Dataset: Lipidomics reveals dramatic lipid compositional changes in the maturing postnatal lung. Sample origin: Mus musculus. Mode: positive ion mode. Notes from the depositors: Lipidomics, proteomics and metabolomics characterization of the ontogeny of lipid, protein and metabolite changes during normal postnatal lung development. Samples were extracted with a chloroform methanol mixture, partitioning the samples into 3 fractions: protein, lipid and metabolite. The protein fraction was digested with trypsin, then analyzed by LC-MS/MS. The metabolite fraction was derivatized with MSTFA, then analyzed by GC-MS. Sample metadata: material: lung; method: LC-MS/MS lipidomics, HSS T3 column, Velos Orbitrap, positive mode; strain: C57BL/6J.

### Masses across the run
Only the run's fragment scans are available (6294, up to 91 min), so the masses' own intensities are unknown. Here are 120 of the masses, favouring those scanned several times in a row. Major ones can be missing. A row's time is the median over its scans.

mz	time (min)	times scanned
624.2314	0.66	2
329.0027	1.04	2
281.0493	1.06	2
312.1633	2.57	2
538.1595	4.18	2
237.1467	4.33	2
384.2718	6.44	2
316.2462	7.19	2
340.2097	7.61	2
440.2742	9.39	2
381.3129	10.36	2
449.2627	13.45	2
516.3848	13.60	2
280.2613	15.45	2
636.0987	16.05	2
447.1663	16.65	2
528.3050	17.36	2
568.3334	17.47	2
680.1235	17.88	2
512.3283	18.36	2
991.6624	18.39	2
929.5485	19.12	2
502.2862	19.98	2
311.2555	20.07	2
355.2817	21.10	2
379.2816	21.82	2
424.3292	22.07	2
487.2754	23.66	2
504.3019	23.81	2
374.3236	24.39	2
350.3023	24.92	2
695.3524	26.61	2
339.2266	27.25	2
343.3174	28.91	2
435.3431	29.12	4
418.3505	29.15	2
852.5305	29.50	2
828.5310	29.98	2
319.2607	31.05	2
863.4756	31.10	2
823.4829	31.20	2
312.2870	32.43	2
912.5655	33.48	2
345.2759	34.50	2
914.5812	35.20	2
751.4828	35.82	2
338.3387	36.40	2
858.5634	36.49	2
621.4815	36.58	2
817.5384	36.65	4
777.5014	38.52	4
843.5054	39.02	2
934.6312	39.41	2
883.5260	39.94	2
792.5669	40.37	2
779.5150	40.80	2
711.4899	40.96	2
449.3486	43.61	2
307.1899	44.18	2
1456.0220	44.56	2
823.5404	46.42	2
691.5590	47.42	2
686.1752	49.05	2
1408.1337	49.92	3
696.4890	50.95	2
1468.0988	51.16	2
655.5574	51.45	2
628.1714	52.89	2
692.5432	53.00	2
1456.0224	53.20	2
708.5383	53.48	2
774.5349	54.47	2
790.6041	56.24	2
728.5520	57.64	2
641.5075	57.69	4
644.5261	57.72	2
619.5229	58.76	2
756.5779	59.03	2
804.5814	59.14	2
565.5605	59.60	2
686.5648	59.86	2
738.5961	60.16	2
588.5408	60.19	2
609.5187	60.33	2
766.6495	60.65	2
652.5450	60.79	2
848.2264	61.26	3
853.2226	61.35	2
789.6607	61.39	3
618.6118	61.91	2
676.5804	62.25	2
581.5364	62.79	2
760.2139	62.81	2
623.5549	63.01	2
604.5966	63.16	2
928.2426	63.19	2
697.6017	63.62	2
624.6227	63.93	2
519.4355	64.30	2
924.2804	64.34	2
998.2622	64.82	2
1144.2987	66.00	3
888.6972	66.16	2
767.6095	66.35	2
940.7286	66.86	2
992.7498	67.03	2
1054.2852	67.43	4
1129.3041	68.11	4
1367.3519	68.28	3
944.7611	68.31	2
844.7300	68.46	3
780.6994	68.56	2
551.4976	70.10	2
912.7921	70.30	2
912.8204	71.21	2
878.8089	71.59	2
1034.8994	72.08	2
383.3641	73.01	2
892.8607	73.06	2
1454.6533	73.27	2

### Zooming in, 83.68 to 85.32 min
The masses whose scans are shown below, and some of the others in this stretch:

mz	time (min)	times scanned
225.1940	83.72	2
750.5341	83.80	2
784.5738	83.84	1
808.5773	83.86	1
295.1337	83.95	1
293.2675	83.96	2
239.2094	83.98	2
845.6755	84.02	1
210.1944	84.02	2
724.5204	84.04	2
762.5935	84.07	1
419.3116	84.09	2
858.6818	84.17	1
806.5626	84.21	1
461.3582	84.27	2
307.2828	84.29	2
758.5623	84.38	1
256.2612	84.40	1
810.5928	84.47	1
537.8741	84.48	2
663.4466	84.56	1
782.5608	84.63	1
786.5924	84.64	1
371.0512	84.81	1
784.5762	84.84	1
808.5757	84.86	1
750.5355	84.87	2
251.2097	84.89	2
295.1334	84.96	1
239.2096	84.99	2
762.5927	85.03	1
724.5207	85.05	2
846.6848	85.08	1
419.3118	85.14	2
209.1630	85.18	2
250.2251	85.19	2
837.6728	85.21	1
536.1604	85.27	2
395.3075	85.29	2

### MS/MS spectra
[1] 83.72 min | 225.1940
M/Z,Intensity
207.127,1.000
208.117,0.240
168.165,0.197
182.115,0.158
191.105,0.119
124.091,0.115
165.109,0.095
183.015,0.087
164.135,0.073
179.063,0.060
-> Ion formula C13H25N2O+; adduct and structure open. This scan alone may not settle the call. Much of the strong signal is not assigned to this ion.

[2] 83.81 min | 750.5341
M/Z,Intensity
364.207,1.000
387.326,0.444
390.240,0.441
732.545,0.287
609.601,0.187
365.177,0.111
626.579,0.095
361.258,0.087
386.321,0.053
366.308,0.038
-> Ion formula C43H77NO7P+; adduct and structure open. This scan alone may not settle the call.

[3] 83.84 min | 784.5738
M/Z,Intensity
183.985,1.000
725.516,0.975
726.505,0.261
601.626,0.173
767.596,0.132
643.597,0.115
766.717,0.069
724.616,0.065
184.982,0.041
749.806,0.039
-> Best ion formula, uncertain: C42H84NNaO8P+. This ion alone may not settle the call.

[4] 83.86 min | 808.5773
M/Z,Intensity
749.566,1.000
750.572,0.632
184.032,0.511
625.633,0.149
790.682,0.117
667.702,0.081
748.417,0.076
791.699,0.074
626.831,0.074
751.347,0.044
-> Tentatively the lipid PC 38:5 (C46H82NO8P, [M+H]+). Estimated probability 0.58.
Peak formulas, by exact mass: 750.572 C44H81NO6P+ (C2H2O2 lost); 749.566 C44H80NO6P+•

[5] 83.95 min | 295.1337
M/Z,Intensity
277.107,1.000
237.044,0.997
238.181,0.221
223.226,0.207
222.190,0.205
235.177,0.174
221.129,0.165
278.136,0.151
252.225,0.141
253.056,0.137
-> Reads as siloxane background ion. This scan alone may not settle the call. Estimated probability 0.93.

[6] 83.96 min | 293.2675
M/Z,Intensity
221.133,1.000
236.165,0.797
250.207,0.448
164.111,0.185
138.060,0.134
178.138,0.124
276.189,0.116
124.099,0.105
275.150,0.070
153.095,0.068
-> Ion formula C17H33N4+; adduct and structure open. This scan alone may not settle the call. Much of the strong signal is not assigned to this ion.

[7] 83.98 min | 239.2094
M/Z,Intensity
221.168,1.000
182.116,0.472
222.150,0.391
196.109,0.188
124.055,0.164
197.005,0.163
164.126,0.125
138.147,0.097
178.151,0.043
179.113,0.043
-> Ion formula C14H27N2O+; adduct and structure open. This scan alone may not settle the call. Much of the strong signal is not assigned to this ion.

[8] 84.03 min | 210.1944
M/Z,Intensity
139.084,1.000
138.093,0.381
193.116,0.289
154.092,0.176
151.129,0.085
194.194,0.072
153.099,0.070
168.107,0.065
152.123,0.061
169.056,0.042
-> Ion formula C12H24N3+; adduct and structure open. This scan alone may not settle the call. Much of the strong signal is not assigned to this ion.

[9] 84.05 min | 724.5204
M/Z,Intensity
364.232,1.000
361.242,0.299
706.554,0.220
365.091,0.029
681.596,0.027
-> Best ion formula, uncertain: C41H75NO7P+. This scan alone may not settle the call.

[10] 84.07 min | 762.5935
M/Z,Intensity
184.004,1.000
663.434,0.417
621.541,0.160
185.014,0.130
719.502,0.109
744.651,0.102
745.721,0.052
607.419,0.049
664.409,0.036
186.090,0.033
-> Best ion formula, uncertain: C42H85NO8P+.

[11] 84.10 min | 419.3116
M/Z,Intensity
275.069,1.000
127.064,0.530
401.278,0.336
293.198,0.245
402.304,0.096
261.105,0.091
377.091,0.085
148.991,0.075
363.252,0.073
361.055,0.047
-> Best ion formula, uncertain: C26H43O4+. This scan alone may not settle the call. Much of the strong signal is not assigned to this ion.

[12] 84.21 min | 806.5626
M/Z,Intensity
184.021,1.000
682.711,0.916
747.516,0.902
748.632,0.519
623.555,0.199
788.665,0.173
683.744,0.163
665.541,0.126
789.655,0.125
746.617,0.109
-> Best ion formula, uncertain: C46H81NO8P+.

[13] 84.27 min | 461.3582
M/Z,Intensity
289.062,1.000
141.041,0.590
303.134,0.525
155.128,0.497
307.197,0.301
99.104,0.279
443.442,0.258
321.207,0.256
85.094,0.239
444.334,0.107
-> Best ion formula, uncertain: C29H49O4+. This scan alone may not settle the call. Much of the strong signal is not assigned to this ion.

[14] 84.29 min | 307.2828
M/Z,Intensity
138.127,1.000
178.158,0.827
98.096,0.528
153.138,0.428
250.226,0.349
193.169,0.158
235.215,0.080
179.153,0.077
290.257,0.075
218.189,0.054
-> C18H35N4+; most likely C18H34N4 as [M+H]+. No structure assigned. Estimated probability 0.99.
Chance of each structure for C18H34N4 [M+H]+: CC1(C)CC(=NN=C2CC(C)(C)NC(C)(C)C2)CC(C)(C)N1 22%; CCC1CC(=NN=C2CC(C)(C)NC(C)(C)C2)CC(C)(C)N1 9%; none of these 69%
Peak formulas, by exact mass: 290.257 C18H32N3+ (NH3 lost); 250.226 C15H28N3+ (C3H7N lost); 235.215 C15H27N2+ (C3H8N2 lost); 218.189 C15H24N+ (C3H11N3 lost); 193.169 C12H21N2+ (C6H14N2 lost); 179.153 C11H19N2+ (C7H16N2 lost); 178.158 C12H20N+ (C6H15N3 lost); 153.138 C9H17N2+ (C9H18N2 lost); 138.127 C9H16N+ (C9H19N3 lost); 98.096 C6H12N+

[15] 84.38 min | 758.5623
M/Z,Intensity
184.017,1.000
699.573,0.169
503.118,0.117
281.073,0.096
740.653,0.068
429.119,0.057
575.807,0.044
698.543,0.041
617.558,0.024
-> Best ion formula, uncertain: C42H81NO8P+. This scan alone may not settle the call.

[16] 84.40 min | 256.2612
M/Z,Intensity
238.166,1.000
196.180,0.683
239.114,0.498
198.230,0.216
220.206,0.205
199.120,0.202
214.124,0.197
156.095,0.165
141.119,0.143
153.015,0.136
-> Best ion formula, uncertain: C16H34NO+. Much of the strong signal is not assigned to this ion.

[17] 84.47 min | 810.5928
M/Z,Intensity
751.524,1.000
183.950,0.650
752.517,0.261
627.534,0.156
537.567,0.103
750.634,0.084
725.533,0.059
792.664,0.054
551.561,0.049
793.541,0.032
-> Tentatively the lipid PC 38:4 (C46H85NO8P, [M]+). Estimated probability 0.66.
Peak formulas, by exact mass: 752.517 C42H75NO8P+ (C4H10 lost); 751.524 C43H76O8P+ (C3H9N lost); 627.534 C44H69NO+•

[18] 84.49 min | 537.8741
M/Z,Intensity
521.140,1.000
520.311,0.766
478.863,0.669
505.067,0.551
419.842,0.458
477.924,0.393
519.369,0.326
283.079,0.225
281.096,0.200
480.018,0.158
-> Reads as inorganic or metal-containing ion. This scan alone may not settle the call. Estimated probability 0.78.

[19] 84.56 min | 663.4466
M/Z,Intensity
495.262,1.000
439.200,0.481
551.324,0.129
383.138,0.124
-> Likely Tris(2,4-di-tert-butylphenyl)phosphate, CC(C)(C)c1ccc(OP(=O)(Oc2ccc(C(C)(C)C)cc2C(C)(C)C)Oc2ccc(C(C)(C)C)cc2C(C)(C)C)c(C(C)(C)C)c1 or a close isomer (C42H63O4P, [M+H]+). Estimated probability 0.83. Class: Organic phosphoric acids and derivatives.
Chance of each structure for C42H63O4P [M+H]+: Tris(2,4-di-tert-butylphenyl)phosphate, CC(C)(C)c1ccc(OP(=O)(Oc2ccc(C(C)(C)C)cc2C(C)(C)C)Oc2ccc(C(C)(C)C)cc2C(C)(C)C)c(C(C)(C)C)c1 43%; tris(3,5-ditert-butylphenyl) phosphate, CC(C)(C)c1cc(OP(=O)(Oc2cc(C(C)(C)C)cc(C(C)(C)C)c2)Oc2cc(C(C)(C)C)cc(C(C)(C)C)c2)cc(C(C)(C)C)c1 3%; none of these 54%
Peak formulas, by exact mass: 551.324 C34H48O4P+ (C8H16 lost); 495.262 C30H40O4P+ (C12H24 lost); 439.200 C26H32O4P+; 383.138 C22H24O4P+

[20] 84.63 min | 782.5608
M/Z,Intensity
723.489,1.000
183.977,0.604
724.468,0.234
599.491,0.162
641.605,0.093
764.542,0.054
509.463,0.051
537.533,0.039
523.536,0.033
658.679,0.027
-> Probably PC 34:1, C42H82NO8P, as [M+Na]+. Estimated probability 0.71.
Peak formulas, by exact mass: 723.489 C39H73NaO8P+ (C3H9N lost); 641.605 C40H81O5+ (C2HNNaO3P lost)

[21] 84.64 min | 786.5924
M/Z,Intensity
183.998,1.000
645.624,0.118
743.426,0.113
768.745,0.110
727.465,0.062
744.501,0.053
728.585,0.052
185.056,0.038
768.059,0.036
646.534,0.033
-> Best ion formula, uncertain: C44H85NO8P+. This scan alone may not settle the call. Much of the strong signal is not assigned to this ion.

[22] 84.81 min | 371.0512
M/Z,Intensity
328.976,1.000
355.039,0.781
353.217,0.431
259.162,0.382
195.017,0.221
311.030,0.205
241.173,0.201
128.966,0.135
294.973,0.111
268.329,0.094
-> Reads as metal adduct ion. This scan alone may not settle the call. Estimated probability 0.76.

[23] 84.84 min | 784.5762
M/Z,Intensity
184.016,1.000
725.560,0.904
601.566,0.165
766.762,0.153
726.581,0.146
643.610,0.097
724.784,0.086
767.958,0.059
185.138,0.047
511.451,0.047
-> Best ion formula, uncertain: C42H84NNaO8P+. This ion alone may not settle the call.

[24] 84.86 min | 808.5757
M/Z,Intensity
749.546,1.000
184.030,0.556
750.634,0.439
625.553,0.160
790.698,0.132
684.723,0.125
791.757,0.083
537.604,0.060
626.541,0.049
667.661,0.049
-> Best ion formula, uncertain: C44H84NNaO8P+. This ion alone may not settle the call. Estimated probability 0.51.
Peak formulas, by exact mass: 749.546 C44H78O7P+; 626.541 C39H73NNaO3+ (C5H11O5P lost); 625.553 C42H73O3+

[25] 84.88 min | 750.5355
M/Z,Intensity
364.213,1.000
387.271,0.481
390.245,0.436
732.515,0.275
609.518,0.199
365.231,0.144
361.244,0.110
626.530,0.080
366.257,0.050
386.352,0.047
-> Ion formula C43H77NO7P+; adduct and structure open. Estimated probability 0.93. Class: Glycerophospholipids. This scan alone may not settle the call.
Peak formulas, by exact mass: 364.213 C21H33O3P+•

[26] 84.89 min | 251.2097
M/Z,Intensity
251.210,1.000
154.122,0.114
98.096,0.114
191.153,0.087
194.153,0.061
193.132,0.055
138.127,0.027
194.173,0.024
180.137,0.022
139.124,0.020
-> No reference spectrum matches. Tentative formulas, best first: C15H27N2O+ 0.63. If right, neutral C15H26N2O, [M+H]+. Assuming C15H27N2O+: assigned ions: 194.153 C12H20NO+, 193.132 C11H17N2O+, 191.153 C12H19N2+, 180.137 C11H18NO+, 154.122 C9H16NO+, 138.127 C9H16N+, 98.096 C6H12N+.

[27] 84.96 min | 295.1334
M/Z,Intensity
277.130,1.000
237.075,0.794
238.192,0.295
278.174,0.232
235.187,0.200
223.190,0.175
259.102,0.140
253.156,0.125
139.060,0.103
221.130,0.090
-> Reads as siloxane background ion. This scan alone may not settle the call. Estimated probability 0.93.

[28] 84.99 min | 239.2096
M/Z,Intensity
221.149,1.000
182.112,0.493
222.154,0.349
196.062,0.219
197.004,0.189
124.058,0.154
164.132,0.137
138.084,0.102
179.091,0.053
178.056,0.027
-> Ion formula C14H27N2O+; adduct and structure open. This scan alone may not settle the call. Much of the strong signal is not assigned to this ion.

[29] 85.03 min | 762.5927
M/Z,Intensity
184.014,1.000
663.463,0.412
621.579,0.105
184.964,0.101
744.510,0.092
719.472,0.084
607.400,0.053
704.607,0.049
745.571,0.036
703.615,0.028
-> Probably PE 37:0, C42H84NO8P, as [M+H]+. Estimated probability 0.74.
Peak formulas, by exact mass: 621.579 C40H77O4+ (C2H8NO4P lost); 184.014 C7H7NO3P+

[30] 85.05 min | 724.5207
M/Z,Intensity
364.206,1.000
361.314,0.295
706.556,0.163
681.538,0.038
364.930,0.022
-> Ion formula C41H75NO7P+; adduct and structure open. This scan alone may not settle the call.

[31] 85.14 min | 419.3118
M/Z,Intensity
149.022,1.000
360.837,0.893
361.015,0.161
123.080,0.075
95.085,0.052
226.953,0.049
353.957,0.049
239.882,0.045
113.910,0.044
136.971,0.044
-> C26H43O4+; most likely C26H42O4 as [M+H]+. No structure assigned.

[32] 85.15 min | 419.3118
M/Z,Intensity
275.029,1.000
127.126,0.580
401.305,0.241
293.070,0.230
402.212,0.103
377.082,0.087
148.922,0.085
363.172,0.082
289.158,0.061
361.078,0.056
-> Best ion formula, uncertain: C26H43O4+. This scan alone may not settle the call. Much of the strong signal is not assigned to this ion.

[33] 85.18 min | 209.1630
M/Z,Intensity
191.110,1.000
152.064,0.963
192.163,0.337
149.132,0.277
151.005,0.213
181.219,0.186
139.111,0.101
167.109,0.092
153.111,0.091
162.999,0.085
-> Ion formula C12H21N2O+; adduct and structure open. This scan alone may not settle the call. Much of the strong signal is not assigned to this ion.

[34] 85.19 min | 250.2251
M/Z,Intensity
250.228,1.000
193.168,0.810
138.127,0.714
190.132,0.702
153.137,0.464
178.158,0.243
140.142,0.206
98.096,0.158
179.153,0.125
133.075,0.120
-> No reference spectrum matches. No formula scored well. Low-mass fragments fit 153.137 C9H17N2+, 140.142 C9H18N+, 138.127 C9H16N+, 98.096 C6H12N+.

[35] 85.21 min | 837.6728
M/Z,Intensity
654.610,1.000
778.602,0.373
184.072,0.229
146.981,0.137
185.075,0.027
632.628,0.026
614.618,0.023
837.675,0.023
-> Probably SM 42:1;O2, C47H95N2O6P, as [M+Na]+. Estimated probability 0.81.
Peak formulas, by exact mass: 837.675 precursor; 778.602 C44H86NNaO6P+ (C3H9N lost); 654.610 C42H81NNaO2+ (C5H14NO4P lost); 146.981 C2H5NaO4P+

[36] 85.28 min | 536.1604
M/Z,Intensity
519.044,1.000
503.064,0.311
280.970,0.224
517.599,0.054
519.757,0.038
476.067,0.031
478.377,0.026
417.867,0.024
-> Reads as siloxane background ion. This scan alone may not settle the call. Estimated probability 0.93.

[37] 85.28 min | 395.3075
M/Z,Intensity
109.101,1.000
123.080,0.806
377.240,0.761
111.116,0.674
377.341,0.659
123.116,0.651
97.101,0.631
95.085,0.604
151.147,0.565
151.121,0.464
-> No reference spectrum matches. No formula scored well. Low-mass fragments fit 151.147 C11H19+, 123.116 C9H15+, 123.080 C8H11O+, 111.116 C8H15+, 109.101 C8H13+, 97.101 C7H13+, 95.085 C7H11+.

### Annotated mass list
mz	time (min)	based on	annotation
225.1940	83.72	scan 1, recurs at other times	probably C13H25N2O+ (the spectrum may be mixed) (perhaps background, or a peak's tail)
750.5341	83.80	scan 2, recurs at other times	probably C43H77NO7P+ (perhaps background, or a peak's tail)
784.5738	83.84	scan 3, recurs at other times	tentatively C42H84NNaO8P+ (perhaps background, or a peak's tail)
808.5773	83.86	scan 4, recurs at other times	tentatively PC 38:5, C46H82NO8P [M+H]+ (perhaps background, or a peak's tail)
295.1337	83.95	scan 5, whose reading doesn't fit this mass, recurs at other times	unknown (perhaps background, or a peak's tail)
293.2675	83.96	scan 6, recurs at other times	probably C17H33N4+ (the spectrum may be mixed) (perhaps background, or a peak's tail)
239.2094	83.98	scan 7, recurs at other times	probably C14H27N2O+ (the spectrum may be mixed) (perhaps background, or a peak's tail)
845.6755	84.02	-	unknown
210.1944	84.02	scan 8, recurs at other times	probably C12H24N3+ (the spectrum may be mixed) (perhaps background, or a peak's tail)
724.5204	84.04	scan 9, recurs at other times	tentatively C41H75NO7P+ (perhaps background, or a peak's tail)
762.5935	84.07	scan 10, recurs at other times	tentatively C42H85NO8P+ (perhaps background, or a peak's tail)
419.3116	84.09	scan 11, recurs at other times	tentatively C26H43O4+ (the spectrum may be mixed) (perhaps background, or a peak's tail)
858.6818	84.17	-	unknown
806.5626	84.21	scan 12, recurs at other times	tentatively C46H81NO8P+ (perhaps background, or a peak's tail)
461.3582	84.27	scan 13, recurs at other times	tentatively C29H49O4+ (the spectrum may be mixed) (perhaps background, or a peak's tail)
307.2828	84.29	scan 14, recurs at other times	probably C18H34N4 [M+H]+ (perhaps background, or a peak's tail)
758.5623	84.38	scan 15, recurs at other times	tentatively C42H81NO8P+ (perhaps background, or a peak's tail)
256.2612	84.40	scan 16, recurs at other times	tentatively C16H34NO+ (the spectrum may be mixed) (perhaps background, or a peak's tail)
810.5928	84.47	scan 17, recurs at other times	tentatively PC 38:4, C46H85NO8P [M]+ (perhaps background, or a peak's tail)
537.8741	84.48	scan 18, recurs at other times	probably an inorganic or metal-containing ion (perhaps background, or a peak's tail)
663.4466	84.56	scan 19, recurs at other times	likely Tris(2,4-di-tert-butylphenyl)phosphate or an isomer, C42H63O4P [M+H]+, usually a lab contaminant (perhaps background, or a peak's tail)
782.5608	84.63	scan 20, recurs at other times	likely PC 34:1, C42H82NO8P [M+Na]+ (perhaps background, or a peak's tail)
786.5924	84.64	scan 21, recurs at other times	tentatively C44H85NO8P+ (the spectrum may be mixed) (perhaps background, or a peak's tail)
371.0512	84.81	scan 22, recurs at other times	probably a metal adduct ion (perhaps background, or a peak's tail)
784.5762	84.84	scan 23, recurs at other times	tentatively C42H84NNaO8P+ (perhaps background, or a peak's tail)
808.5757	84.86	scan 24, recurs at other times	tentatively C44H84NNaO8P+ (perhaps background, or a peak's tail)
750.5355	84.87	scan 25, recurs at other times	probably C43H77NO7P+ (perhaps background, or a peak's tail)
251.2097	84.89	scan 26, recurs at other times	unknown (perhaps background, or a peak's tail)
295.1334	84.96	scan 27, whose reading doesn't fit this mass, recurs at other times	unknown (perhaps background, or a peak's tail)
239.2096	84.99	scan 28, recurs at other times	probably C14H27N2O+ (the spectrum may be mixed) (perhaps background, or a peak's tail)
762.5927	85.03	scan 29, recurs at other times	likely PE 37:0, C42H84NO8P [M+H]+ (perhaps background, or a peak's tail)
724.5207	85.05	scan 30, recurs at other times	probably C41H75NO7P+ (perhaps background, or a peak's tail)
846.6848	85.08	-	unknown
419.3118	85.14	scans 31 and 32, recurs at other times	probably C26H42O4 [M+H]+ (perhaps background, or a peak's tail)
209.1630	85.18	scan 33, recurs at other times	probably C12H21N2O+ (the spectrum may be mixed) (perhaps background, or a peak's tail)
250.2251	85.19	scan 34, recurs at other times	unknown (perhaps background, or a peak's tail)
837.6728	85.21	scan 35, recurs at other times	likely SM 42:1;O2, C47H95N2O6P [M+Na]+ (perhaps background, or a peak's tail)
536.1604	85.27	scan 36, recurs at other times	probably a siloxane background ion (perhaps background, or a peak's tail)
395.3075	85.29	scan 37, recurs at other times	unknown (perhaps background, or a peak's tail)